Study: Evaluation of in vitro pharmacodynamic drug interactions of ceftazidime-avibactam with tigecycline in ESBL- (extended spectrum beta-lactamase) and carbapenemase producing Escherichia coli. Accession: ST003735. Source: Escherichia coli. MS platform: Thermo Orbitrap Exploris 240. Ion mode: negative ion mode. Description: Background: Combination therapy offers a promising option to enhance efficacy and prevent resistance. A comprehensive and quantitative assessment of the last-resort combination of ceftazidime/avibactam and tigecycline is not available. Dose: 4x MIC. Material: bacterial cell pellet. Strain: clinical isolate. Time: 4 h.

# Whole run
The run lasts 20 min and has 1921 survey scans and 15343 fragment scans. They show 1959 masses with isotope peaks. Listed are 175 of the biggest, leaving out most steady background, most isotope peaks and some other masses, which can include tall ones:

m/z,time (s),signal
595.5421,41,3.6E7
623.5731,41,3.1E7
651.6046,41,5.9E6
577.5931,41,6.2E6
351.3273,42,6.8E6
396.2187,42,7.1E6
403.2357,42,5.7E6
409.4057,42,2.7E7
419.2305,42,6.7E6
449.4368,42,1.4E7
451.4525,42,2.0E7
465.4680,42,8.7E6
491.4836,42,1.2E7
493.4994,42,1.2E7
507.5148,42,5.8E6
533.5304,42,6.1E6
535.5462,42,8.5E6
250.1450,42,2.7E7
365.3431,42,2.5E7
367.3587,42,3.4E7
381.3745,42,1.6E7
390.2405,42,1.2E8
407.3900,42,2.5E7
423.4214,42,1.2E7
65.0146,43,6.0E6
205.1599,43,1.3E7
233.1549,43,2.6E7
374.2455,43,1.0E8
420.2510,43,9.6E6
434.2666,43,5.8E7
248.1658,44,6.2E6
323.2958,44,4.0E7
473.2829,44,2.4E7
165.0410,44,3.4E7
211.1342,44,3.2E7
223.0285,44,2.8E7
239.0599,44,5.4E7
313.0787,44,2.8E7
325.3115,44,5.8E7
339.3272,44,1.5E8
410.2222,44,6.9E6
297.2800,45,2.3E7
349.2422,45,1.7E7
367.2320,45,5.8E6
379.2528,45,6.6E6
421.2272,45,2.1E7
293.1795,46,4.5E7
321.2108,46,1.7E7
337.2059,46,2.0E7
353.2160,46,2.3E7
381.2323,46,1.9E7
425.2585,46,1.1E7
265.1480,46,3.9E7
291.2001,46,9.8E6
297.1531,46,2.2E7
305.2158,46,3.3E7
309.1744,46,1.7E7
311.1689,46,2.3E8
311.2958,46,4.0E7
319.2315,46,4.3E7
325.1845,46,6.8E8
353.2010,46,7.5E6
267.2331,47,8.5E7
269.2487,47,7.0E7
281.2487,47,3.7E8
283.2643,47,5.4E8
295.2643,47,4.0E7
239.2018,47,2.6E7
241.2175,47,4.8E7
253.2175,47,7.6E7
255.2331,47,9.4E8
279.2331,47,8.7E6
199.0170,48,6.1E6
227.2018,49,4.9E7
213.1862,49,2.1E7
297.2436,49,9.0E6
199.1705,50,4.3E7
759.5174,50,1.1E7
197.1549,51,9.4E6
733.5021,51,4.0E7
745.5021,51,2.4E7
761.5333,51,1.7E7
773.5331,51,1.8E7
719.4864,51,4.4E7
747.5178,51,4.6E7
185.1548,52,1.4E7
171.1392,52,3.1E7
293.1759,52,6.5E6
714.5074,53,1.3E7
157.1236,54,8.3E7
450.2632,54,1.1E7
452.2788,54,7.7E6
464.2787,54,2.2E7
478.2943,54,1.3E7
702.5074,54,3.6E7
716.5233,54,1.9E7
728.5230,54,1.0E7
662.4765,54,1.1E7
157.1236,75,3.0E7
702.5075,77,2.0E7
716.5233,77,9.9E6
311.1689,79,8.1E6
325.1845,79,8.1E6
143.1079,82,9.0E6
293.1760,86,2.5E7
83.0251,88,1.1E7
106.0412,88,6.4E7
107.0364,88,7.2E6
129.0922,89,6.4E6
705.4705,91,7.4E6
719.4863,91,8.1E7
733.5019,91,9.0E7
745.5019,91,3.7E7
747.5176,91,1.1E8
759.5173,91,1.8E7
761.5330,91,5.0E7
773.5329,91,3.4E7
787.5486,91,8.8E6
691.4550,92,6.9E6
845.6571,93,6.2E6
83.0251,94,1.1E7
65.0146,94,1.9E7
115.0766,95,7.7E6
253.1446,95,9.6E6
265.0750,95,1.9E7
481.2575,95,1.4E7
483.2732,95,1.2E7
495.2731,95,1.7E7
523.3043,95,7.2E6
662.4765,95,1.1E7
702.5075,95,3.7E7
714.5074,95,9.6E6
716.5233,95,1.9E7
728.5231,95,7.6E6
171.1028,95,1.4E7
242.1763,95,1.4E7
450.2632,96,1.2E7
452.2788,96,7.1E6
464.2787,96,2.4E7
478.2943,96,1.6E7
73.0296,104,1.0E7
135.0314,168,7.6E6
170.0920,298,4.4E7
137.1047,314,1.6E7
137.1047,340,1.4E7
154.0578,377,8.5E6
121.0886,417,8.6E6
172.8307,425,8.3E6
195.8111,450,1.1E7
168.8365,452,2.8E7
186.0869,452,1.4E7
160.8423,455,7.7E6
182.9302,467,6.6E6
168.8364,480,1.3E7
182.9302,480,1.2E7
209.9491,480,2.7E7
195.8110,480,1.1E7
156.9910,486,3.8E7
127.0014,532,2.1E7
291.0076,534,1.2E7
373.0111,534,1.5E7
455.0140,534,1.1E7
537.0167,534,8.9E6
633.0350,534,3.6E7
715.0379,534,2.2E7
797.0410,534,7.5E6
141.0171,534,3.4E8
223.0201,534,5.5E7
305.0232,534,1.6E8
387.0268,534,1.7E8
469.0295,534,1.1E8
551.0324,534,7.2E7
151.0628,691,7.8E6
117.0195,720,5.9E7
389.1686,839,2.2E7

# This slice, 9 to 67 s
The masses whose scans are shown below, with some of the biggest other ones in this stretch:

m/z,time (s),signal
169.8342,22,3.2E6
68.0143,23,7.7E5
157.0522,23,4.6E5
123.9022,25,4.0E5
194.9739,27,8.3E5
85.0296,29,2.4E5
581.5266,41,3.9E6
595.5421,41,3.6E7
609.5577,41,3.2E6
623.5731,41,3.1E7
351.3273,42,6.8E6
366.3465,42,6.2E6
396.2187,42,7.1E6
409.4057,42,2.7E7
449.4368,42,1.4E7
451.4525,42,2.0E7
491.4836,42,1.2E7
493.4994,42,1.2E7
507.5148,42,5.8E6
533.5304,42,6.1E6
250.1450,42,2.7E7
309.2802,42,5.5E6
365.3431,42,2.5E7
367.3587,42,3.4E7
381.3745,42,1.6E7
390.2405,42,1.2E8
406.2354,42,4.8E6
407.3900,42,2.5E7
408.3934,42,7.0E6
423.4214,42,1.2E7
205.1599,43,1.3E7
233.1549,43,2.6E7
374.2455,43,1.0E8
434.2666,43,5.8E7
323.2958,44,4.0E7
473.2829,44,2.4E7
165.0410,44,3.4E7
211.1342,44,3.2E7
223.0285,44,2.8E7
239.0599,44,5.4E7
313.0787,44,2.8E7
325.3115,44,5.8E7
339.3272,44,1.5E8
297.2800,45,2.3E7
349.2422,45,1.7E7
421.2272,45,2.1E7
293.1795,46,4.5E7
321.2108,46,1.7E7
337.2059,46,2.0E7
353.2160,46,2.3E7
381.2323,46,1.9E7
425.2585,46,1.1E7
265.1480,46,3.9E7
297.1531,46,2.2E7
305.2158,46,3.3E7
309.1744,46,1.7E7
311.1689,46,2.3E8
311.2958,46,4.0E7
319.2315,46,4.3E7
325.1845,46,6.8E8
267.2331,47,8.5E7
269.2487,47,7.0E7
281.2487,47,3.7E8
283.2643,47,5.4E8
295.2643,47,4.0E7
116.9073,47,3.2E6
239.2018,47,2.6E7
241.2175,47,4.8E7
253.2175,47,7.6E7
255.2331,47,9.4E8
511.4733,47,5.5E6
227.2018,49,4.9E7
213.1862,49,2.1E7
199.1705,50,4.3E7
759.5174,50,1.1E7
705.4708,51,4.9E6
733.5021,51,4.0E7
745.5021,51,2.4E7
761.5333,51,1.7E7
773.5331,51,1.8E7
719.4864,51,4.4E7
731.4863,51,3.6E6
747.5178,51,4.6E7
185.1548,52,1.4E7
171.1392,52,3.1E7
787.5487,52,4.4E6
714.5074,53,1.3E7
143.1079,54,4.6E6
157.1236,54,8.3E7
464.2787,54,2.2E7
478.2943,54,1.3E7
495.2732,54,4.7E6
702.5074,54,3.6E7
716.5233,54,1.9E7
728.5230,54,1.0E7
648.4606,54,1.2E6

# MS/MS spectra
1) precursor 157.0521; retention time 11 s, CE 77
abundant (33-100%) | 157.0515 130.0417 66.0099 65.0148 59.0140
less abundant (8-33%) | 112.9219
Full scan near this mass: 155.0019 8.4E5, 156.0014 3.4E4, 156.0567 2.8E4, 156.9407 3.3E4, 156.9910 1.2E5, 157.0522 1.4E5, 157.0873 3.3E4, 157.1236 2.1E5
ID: Best ion formula, uncertain: C8H5N4-. The spectrum may be mixed.
Peaks: 65.0148: C3HN2- (C5H4N2 lost); 130.0417: C7H4N3- (HCN lost); 157.0515: C8H5N4- (precursor)
Possible structures for C8H6N4 [M-H]- (probability): butane-1,1,4,4-tetracarbonitrile, N#CC(C#N)CCC(C#N)C#N 9%; 1H-benzimidazol-2-ylcyanamide, N#CNc1nc2ccccc2[nH]1 7%; 5,6-dimethylpyrazine-2,3-dicarbonitrile, Cc1nc(C#N)c(C#N)nc1C 6%; 2,2'-Bipyrimidine, c1cnc(-c2ncccn2)nc1 4%; quinoxaline-2,3-diimine, N=C1N=c2ccccc2=NC1=N 3%; none of these 71%

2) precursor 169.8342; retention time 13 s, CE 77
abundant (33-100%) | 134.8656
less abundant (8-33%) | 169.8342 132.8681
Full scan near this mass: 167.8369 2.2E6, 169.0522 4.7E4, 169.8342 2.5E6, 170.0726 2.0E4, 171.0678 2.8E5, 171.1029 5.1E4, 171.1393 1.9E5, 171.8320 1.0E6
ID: Likely inorganic or metal-containing ion. This scan alone may not settle the call.

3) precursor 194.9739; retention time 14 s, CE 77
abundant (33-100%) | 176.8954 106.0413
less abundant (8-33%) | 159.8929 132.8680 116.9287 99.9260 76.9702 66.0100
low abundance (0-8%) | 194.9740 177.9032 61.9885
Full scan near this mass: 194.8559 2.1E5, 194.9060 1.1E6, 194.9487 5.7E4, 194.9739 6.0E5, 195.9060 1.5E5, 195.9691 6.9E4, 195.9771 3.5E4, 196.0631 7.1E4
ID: Likely inorganic or metal-containing ion. The spectrum may be mixed.

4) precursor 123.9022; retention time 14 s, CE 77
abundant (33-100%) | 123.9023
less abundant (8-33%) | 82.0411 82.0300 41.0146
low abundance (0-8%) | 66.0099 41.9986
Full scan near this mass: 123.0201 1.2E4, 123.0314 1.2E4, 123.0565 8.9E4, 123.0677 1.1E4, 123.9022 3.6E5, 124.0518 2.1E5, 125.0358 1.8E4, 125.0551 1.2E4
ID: No annotation.

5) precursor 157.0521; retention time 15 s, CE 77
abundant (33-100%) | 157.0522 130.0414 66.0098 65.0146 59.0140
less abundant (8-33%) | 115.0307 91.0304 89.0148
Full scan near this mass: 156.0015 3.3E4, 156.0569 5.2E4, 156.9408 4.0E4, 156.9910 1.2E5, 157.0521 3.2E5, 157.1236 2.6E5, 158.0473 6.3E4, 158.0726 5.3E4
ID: Ion C8H5N4-, likely [M-H]- of C8H6N4; structure open. The spectrum may be mixed.
Peaks: 65.0146: C3HN2- (C5H4N2 lost); 91.0304: C5H3N2- (C3H2N2 lost); 130.0414: C7H4N3- (HCN lost); 157.0522: C8H5N4- (precursor)
Possible structures for C8H6N4 [M-H]- (probability): [3-(cyanoamino)phenyl]cyanamide, N#CNc1cccc(NC#N)c1 5%; [2-(cyanoamino)phenyl]cyanamide, N#CNc1ccccc1NC#N 5%; quinoxaline-2,3-diimine, N=C1N=c2ccccc2=NC1=N 5%; [4-(cyanoamino)phenyl]cyanamide, N#CNc1ccc(NC#N)cc1 4%; none of these 81%

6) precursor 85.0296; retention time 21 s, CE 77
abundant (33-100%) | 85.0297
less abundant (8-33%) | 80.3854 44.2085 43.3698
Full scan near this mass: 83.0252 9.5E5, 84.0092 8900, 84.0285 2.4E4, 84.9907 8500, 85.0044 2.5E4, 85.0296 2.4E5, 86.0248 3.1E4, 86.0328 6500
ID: Composition C4H5O2-; not identified further. This scan alone may not settle the call.

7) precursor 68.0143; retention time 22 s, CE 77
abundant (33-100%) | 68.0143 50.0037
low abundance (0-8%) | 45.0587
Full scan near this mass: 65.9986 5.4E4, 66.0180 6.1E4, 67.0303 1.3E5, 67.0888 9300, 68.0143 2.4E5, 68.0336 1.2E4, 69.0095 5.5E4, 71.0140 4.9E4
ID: Ion C3H2NO-, likely [M-H]- of C3H3NO; structure open.
Peaks: 50.0037: C3N- (H2O lost); 68.0143: C3H2NO- (precursor)

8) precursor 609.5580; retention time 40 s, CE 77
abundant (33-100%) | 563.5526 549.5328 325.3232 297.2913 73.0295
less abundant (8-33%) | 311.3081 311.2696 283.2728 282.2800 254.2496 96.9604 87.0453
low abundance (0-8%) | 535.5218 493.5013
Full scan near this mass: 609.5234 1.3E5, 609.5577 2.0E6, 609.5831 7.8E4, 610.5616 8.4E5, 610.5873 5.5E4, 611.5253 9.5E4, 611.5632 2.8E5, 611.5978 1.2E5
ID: Composition C37H73N2O4-; not identified further.
Peaks: 73.0295: C3H5O2-; 87.0453: C4H7O2-; 254.2496: C16H32NO-; 282.2800: C18H36NO-; 297.2913: C18H37N2O-; 311.2696: C18H35N2O2-; 311.3081: C19H39N2O-; 325.3232: C20H41N2O-; 493.5013: C33H65O2-; 535.5218: C34H67N2O2- (C3H6O2 lost); 563.5526: C36H71N2O2- (CH2O2 lost)

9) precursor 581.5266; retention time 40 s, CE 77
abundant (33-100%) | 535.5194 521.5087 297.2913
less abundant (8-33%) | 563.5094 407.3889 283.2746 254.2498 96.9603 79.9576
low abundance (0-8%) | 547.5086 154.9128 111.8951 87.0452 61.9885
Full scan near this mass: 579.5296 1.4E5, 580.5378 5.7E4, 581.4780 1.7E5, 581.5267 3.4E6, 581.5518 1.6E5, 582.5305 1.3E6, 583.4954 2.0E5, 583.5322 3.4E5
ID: Composition C35H69N2O4-; not identified further.
Peaks: 87.0452: C4H7O2-; 254.2498: C16H32NO-; 283.2746: C17H35N2O-; 297.2913: C18H37N2O-; 407.3889: C27H51O2-; 535.5194: C34H67N2O2- (CH2O2 lost)

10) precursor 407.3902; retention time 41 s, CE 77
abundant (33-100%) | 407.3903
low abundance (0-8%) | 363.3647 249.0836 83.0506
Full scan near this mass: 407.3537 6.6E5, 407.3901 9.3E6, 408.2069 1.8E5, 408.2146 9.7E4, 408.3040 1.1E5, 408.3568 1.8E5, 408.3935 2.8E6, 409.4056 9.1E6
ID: Composition C27H51O2-; not identified further.
Peaks: 83.0506: C5H7O-; 363.3647: C25H47O- (C2H4O lost); 407.3903: C27H51O2- (precursor)
Possible structures for C27H52O2 [M-H]- (probability): 1,2-didecylcyclohexane-1-carboxylic acid, CCCCCCCCCCC1CCCCC1(CCCCCCCCCC)C(=O)O 7%; 2,4,6-trimethyltetracos-2-enoic acid, CCCCCCCCCCCCCCCCCCC(C)CC(C)C=C(C)C(=O)O 4%; none of these 89%

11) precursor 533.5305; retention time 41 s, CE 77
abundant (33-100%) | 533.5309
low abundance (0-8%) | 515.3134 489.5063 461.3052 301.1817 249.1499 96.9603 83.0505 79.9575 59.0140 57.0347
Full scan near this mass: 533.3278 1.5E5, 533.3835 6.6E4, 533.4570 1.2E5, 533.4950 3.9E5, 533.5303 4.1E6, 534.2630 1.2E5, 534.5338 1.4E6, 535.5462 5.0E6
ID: Best ion formula, uncertain: C36H69O2-.
Peaks: 57.0347: C3H5O-; 59.0140: C2H3O2-; 83.0505: C5H7O-; 489.5063: C34H65O- (C2H4O lost); 533.5309: C36H69O2- (precursor)

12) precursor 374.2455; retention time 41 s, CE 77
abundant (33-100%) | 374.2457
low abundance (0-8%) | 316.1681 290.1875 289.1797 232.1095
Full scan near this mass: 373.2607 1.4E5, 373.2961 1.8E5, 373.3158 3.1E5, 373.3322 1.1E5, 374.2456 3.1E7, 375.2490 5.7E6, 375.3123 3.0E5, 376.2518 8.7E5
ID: [M-H]- of C21H33N3O3; best candidate, uncertain: CC(C)(C)C(=O)Nc1cc(NC(=O)C(C)(C)C)cc(NC(=O)C(C)(C)C)c1. Likely class: Benzene and substituted derivatives.
Peaks: 232.1095: C12H14N3O2-; 289.1797: C16H23N3O2-•; 290.1875: C16H24N3O2- (C5H8O lost); 316.1681: C17H22N3O3- (C4H10 lost); 374.2457: C21H32N3O3- (precursor)
Possible structures for C21H33N3O3 [M-H]- (probability): CC(C)(C)C(=O)Nc1cc(NC(=O)C(C)(C)C)cc(NC(=O)C(C)(C)C)c1 55%; none of these 45%

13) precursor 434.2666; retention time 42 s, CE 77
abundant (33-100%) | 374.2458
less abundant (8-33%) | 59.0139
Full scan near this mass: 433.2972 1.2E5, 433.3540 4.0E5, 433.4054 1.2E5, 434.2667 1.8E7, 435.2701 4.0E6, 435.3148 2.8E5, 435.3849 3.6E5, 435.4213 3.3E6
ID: Comes out with scan 12, and together they fit one molecule, C21H33N3O3, as [M-H]- there and [M+CH3COO]- here. That would make the ion C23H36N3O5-.
Peaks: 59.0139: C2H3O2-; 374.2458: C21H32N3O3- (C2H4O2 lost)

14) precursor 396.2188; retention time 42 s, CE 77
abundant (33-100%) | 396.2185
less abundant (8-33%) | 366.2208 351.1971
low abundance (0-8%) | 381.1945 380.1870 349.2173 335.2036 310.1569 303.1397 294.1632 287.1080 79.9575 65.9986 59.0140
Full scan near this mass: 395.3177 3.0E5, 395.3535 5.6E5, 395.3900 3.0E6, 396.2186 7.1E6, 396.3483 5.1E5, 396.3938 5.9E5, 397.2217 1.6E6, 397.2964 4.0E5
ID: Best formula C24H31NO4 as [M-H]-; not identified further.
Peaks: 59.0140: C2H3O2-; 65.9986: C3NO-; 303.1397: C21H19O2-; 351.1971: C23H27O3- (CH3NO lost); 380.1870: C23H26NO4- (CH4 lost); 381.1945: C23H27NO4-•; 396.2185: C24H30NO4- (precursor)

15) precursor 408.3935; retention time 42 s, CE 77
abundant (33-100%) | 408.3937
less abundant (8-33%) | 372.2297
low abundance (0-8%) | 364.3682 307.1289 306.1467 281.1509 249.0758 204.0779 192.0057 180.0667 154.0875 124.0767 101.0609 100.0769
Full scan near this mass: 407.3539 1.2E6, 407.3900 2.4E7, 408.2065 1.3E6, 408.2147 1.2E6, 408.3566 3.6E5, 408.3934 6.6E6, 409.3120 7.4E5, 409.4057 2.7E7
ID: Composition C27H51O2-; not identified further. The selected precursor is its M+1 isotope peak.

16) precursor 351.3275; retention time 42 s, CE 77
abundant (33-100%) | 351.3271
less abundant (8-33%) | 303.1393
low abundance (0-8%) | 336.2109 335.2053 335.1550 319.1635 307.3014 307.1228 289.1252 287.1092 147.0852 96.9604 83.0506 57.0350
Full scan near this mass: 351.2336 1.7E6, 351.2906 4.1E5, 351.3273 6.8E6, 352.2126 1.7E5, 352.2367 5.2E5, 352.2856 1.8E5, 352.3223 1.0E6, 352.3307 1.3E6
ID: Unassigned.

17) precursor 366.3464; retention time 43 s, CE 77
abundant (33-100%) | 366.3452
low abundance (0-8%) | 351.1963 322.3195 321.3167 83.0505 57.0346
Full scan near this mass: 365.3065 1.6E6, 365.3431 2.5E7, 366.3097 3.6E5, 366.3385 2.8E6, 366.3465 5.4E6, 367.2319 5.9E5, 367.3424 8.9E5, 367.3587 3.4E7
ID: Best ion formula, uncertain: C24H45O2-. The selected precursor is its M+1 isotope peak.

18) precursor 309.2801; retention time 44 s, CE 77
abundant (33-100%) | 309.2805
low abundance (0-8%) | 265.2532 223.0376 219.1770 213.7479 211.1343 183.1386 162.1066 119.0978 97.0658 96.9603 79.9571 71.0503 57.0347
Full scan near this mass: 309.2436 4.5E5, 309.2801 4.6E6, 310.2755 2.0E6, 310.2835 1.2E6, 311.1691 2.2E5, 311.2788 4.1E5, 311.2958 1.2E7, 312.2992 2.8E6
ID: Ion C20H37O2-, likely [M-H]- of C20H38O2; structure open.
Peaks: 57.0347: C3H5O-; 71.0503: C4H7O-; 97.0658: C6H9O-; 183.1386: C11H19O2-; 265.2532: C18H33O- (C2H4O lost); 309.2805: C20H37O2- (precursor)

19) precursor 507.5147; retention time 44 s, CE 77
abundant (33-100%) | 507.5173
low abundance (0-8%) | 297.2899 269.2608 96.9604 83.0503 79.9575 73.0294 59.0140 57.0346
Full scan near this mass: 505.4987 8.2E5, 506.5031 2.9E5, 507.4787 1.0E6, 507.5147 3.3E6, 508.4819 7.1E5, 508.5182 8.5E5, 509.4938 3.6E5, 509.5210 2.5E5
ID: Unassigned.

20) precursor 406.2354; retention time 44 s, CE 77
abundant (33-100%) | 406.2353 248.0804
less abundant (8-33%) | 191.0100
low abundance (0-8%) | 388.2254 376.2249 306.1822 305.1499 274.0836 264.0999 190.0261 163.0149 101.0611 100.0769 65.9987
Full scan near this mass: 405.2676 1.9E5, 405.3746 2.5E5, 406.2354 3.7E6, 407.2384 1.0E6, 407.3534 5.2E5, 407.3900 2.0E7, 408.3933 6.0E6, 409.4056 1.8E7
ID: C21H32N3O5- fits the precursor's mass; [M-H]- of C21H33N3O5. Structure not assigned.
Peaks: 65.9987: C3NO-; 100.0769: C5H10NO-; 101.0611: C5H9O2-; 248.0804: C12H12N2O4-•; 264.0999: C12H14N3O4-; 305.1499: C16H21N2O4-; 306.1822: C16H24N3O3-; 376.2249: C20H30N3O4- (CH2O lost); 388.2254: C21H30N3O4- (H2O lost); 406.2353: C21H32N3O5- (precursor)

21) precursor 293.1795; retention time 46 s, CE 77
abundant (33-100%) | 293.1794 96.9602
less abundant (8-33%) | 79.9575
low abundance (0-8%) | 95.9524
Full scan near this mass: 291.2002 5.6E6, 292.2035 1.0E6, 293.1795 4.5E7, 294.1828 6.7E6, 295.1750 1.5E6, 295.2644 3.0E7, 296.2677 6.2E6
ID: Ion C14H29O4S-, likely [M-H]- of C14H30O4S; structure open. Likely class: Organic sulfuric acids and derivatives.
Peaks: 96.9602: HO4S-; 293.1794: C14H29O4S- (precursor)

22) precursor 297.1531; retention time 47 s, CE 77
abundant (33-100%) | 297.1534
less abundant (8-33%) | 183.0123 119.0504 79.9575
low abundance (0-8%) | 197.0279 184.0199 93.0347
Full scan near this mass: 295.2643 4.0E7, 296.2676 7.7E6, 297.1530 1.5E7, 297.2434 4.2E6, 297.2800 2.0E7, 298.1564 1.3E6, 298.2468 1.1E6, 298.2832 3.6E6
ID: Composition C16H25O3S-; not identified further. Possibly formed in the source.
Peaks: 119.0504: C8H7O-; 183.0123: C8H7O3S-; 184.0199: C8H8O3S-•; 297.1534: C16H25O3S- (precursor)

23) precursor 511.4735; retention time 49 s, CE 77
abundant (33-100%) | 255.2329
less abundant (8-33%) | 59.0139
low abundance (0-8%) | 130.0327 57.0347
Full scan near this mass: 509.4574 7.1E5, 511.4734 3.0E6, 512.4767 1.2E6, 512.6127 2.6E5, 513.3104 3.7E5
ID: Composition C32H63O4-; not identified further.
Peaks: 57.0347: C3H5O-; 59.0139: C2H3O2-; 255.2329: C16H31O2-

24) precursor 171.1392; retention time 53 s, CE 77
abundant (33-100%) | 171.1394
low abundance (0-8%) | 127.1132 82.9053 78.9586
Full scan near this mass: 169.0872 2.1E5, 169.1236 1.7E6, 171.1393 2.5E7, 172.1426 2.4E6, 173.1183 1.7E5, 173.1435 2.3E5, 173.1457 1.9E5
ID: Ion C10H19O2-, likely [M-H]- of C10H20O2; structure open. Likely class: Fatty Acyls.
Peaks: 127.1132: C8H15O- (C2H4O lost); 171.1394: C10H19O2- (precursor)

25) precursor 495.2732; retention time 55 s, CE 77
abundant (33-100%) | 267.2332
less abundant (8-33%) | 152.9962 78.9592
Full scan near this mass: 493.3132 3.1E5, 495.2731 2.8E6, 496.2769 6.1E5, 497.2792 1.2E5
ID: Level 3: LPG 17:1 | C23H45O9P | [M-H]-.
Peaks: 78.9592: O3P-; 152.9962: C3H6O5P-; 267.2332: C17H31O2-

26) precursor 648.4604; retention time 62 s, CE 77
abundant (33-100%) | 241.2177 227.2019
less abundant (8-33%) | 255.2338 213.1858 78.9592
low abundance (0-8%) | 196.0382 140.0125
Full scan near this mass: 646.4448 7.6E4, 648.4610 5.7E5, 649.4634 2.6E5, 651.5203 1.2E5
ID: [M-H]- of PE 14:0_15:0, C34H68NO8P (rule-based lipid annotation).
Peaks: 78.9592: O3P-; 140.0125: C2H7NO4P-; 213.1858: C13H25O2-; 227.2019: C14H27O2-; 241.2177: C15H29O2-; 255.2338: C16H31O2-

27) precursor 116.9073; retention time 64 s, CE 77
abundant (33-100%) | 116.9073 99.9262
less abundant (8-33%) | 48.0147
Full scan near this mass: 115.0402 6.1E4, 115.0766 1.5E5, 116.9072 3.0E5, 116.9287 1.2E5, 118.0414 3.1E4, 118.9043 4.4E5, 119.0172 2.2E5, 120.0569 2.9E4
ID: Composition CCl3-; not identified further. This scan alone may not settle the call.

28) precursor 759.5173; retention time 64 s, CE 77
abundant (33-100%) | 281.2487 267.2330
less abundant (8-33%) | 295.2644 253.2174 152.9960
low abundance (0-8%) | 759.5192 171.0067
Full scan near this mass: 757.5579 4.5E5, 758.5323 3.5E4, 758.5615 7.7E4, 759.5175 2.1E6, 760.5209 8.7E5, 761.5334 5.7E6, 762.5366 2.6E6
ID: Fragments are those of a phosphatidylglycerol (or its isomer BMP). Mass fits PG 17:1_18:1, C41H77O10P, as [M-H]-.
Peaks: 152.9960: C3H6O5P-; 171.0067: C3H8O6P-; 253.2174: C16H29O2-; 267.2330: C17H31O2-; 281.2487: C18H33O2-; 295.2644: C19H35O2-; 759.5192: C41H76O10P- (precursor)

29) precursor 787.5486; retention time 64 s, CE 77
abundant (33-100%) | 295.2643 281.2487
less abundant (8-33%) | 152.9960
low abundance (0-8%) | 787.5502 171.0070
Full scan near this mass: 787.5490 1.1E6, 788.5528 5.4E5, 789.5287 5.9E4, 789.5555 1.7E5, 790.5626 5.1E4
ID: phosphatidylglycerol (or its isomer BMP); PG 18:1_19:1; C43H81O10P; [M-H]-. Chain lengths come from the fragments; sn-positions and double-bond positions are open.
Peaks: 152.9960: C3H6O5P-; 281.2487: C18H33O2-; 295.2643: C19H35O2-; 787.5502: C43H80O10P- (precursor)

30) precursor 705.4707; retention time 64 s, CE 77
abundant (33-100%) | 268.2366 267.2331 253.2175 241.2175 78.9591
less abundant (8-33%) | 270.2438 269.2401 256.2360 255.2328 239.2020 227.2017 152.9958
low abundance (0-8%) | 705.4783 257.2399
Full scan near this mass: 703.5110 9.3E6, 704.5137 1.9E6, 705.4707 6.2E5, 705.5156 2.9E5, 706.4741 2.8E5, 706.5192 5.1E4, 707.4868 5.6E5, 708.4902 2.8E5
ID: Lipid: PG 31:1 (C37H71O10P, [M-H]-).
Peaks: 78.9591: O3P-; 152.9958: C3H6O5P-; 227.2017: C14H27O2-; 239.2020: C15H27O2-; 241.2175: C15H29O2-; 253.2175: C16H29O2-; 255.2328: C16H31O2-; 267.2331: C17H31O2-; 705.4783: C37H70O10P- (precursor)

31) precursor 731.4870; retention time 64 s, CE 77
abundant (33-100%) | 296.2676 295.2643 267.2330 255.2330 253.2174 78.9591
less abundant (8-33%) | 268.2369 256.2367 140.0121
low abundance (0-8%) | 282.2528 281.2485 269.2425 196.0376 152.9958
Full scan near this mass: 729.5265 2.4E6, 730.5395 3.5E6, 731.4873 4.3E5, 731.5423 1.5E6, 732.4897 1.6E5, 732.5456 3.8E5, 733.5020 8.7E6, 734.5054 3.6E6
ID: Ion C39H72O10P-, likely [M-H]- of C39H73O10P; structure open.
Peaks: 78.9591: O3P-; 140.0121: C6H4O4-•; 152.9958: C3H6O5P-; 253.2174: C16H29O2-; 255.2330: C16H31O2-; 267.2330: C17H31O2-; 281.2485: C18H33O2-; 295.2643: C19H35O2-

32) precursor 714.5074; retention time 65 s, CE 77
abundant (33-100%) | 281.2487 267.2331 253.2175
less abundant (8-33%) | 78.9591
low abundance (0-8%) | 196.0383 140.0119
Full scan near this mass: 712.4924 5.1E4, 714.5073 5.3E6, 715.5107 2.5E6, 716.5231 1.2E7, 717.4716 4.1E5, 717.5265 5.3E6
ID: [M-H]- of PE 34:2, C39H74NO8P (rule-based lipid annotation).
Peaks: 78.9591: O3P-; 140.0119: C2H7NO4P-; 253.2175: C16H29O2-; 267.2331: C17H31O2-; 281.2487: C18H33O2-

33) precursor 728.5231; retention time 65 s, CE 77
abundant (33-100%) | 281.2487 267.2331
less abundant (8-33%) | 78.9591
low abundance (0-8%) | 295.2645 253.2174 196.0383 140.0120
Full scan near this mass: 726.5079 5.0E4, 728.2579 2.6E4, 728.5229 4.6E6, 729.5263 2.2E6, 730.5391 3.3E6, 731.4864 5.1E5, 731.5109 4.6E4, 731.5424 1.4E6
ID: phosphatidylethanolamine; PE 17:1_18:1; C40H76NO8P; [M-H]-.
Peaks: 78.9591: O3P-; 140.0120: C2H7NO4P-; 253.2174: C16H29O2-; 267.2331: C17H31O2-; 281.2487: C18H33O2-; 295.2645: C19H35O2-

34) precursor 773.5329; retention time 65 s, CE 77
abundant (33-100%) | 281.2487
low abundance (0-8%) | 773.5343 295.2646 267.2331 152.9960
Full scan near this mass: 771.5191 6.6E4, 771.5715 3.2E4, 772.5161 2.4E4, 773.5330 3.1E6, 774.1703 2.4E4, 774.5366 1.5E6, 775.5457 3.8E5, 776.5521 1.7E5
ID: Level 3: PG 18:1_18:1 | C42H79O10P | [M-H]-.
Peaks: 152.9960: C3H6O5P-; 267.2331: C17H31O2-; 281.2487: C18H33O2-; 773.5343: C42H78O10P- (precursor)

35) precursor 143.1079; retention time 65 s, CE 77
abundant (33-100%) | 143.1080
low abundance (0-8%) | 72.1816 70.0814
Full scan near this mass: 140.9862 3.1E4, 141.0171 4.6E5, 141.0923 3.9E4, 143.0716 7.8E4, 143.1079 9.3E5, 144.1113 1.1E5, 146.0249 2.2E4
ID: Composition C8H15O2-; not identified further. This scan alone may not settle the call.

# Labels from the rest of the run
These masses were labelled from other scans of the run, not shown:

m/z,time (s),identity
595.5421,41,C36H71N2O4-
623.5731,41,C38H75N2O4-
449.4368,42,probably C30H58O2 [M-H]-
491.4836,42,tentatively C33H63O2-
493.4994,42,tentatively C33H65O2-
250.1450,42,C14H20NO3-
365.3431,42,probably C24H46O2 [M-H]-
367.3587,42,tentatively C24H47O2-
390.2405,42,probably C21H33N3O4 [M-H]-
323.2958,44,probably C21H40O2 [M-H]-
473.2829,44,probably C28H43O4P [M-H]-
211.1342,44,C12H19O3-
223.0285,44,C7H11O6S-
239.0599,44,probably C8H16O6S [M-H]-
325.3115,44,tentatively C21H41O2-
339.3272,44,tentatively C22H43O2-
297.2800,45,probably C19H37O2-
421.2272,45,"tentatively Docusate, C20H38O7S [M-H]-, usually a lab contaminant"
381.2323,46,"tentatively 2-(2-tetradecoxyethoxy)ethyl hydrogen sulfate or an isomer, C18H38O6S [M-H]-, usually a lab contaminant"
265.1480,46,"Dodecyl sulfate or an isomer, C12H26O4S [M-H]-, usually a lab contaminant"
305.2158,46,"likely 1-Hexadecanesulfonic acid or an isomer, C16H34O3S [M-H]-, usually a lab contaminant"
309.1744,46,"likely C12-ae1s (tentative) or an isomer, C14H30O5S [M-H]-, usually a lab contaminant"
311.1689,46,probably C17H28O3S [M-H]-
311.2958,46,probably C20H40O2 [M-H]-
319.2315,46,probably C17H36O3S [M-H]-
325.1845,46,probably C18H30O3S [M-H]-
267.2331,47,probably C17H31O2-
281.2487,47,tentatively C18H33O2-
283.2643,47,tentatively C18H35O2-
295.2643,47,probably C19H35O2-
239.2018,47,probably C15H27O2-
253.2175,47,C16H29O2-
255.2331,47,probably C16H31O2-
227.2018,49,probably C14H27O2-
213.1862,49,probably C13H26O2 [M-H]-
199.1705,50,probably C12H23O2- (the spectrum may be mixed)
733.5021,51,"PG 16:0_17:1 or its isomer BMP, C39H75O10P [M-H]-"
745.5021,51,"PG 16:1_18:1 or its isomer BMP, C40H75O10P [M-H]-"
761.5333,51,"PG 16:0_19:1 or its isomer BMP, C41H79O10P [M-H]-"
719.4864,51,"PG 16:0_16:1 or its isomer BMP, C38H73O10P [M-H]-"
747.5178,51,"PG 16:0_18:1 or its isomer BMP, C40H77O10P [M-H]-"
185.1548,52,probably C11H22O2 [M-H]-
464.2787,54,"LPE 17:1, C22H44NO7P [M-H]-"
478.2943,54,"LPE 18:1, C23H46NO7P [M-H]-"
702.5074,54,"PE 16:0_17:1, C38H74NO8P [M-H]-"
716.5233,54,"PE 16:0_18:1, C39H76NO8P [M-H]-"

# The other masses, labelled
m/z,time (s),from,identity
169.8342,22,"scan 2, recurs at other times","probably an inorganic or metal-containing ion (perhaps background, or a peak's tail)"
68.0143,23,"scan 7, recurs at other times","probably C3H3NO [M-H]- (perhaps background, or a peak's tail)"
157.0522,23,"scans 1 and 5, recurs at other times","probably C8H6N4 [M-H]- (the spectrum may be mixed) (perhaps background, or a peak's tail)"
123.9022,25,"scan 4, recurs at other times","unknown (perhaps background, or a peak's tail)"
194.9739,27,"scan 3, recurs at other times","probably an inorganic or metal-containing ion (perhaps background, or a peak's tail)"
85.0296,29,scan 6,probably C4H5O2-
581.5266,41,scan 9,C35H69N2O4-
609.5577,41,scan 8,C37H73N2O4-
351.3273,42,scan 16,unknown
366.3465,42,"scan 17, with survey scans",probably an isotope peak of 365.3431
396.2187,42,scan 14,probably C24H31NO4 [M-H]-
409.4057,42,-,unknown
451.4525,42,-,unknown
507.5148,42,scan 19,unknown
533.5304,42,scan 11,tentatively C36H69O2-
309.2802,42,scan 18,probably C20H38O2 [M-H]-
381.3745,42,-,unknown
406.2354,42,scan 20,probably C21H33N3O5 [M-H]-
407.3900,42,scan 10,C27H51O2-
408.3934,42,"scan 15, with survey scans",probably an isotope peak of 407.3900
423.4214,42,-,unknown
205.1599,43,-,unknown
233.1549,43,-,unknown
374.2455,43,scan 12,"tentatively CC(C)(C)C(=O)Nc1cc(NC(=O)C(C)(C)C)cc(NC(=O)C(C)(C)C)c1, C21H33N3O3 [M-H]-, usually a lab contaminant"
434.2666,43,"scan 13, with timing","probably [M+CH3COO]- of the molecule that gives 374.2455 (C21H33N3O3), usually a lab contaminant"
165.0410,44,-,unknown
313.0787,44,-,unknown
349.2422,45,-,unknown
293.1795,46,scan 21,probably C14H30O4S [M-H]-
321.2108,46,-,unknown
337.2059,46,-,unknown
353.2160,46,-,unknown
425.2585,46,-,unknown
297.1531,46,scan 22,C16H25O3S-
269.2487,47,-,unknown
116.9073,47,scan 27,probably CCl3-
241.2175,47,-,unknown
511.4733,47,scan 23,C32H63O4-
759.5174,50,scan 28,"PG 17:1_18:1 or its isomer BMP, C41H77O10P [M-H]-"
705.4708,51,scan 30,"PG 31:1 or its isomer BMP, C37H71O10P [M-H]-"
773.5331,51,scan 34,"PG 18:1_18:1 or its isomer BMP, C42H79O10P [M-H]-"
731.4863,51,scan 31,probably C39H73O10P [M-H]-
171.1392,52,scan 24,probably C10H20O2 [M-H]-
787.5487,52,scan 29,"PG 18:1_19:1 or its isomer BMP, C43H81O10P [M-H]-"
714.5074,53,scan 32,"PE 34:2, C39H74NO8P [M-H]-"
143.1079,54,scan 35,probably C8H15O2-
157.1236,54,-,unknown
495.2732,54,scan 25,"LPG 17:1, C23H45O9P [M-H]-"
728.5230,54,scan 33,"PE 17:1_18:1, C40H76NO8P [M-H]-"
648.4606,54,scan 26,"PE 14:0_15:0, C34H68NO8P [M-H]-"

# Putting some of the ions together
- At 43 s, 2 masses probably come from one molecule, tentatively CC(C)(C)C(=O)Nc1cc(NC(=O)C(C)(C)C)cc(NC(=O)C(C)(C)C)c1 (C21H33N3O3), usually a lab contaminant: 374.2455 [M-H]- and 434.2666 [M+CH3COO]-.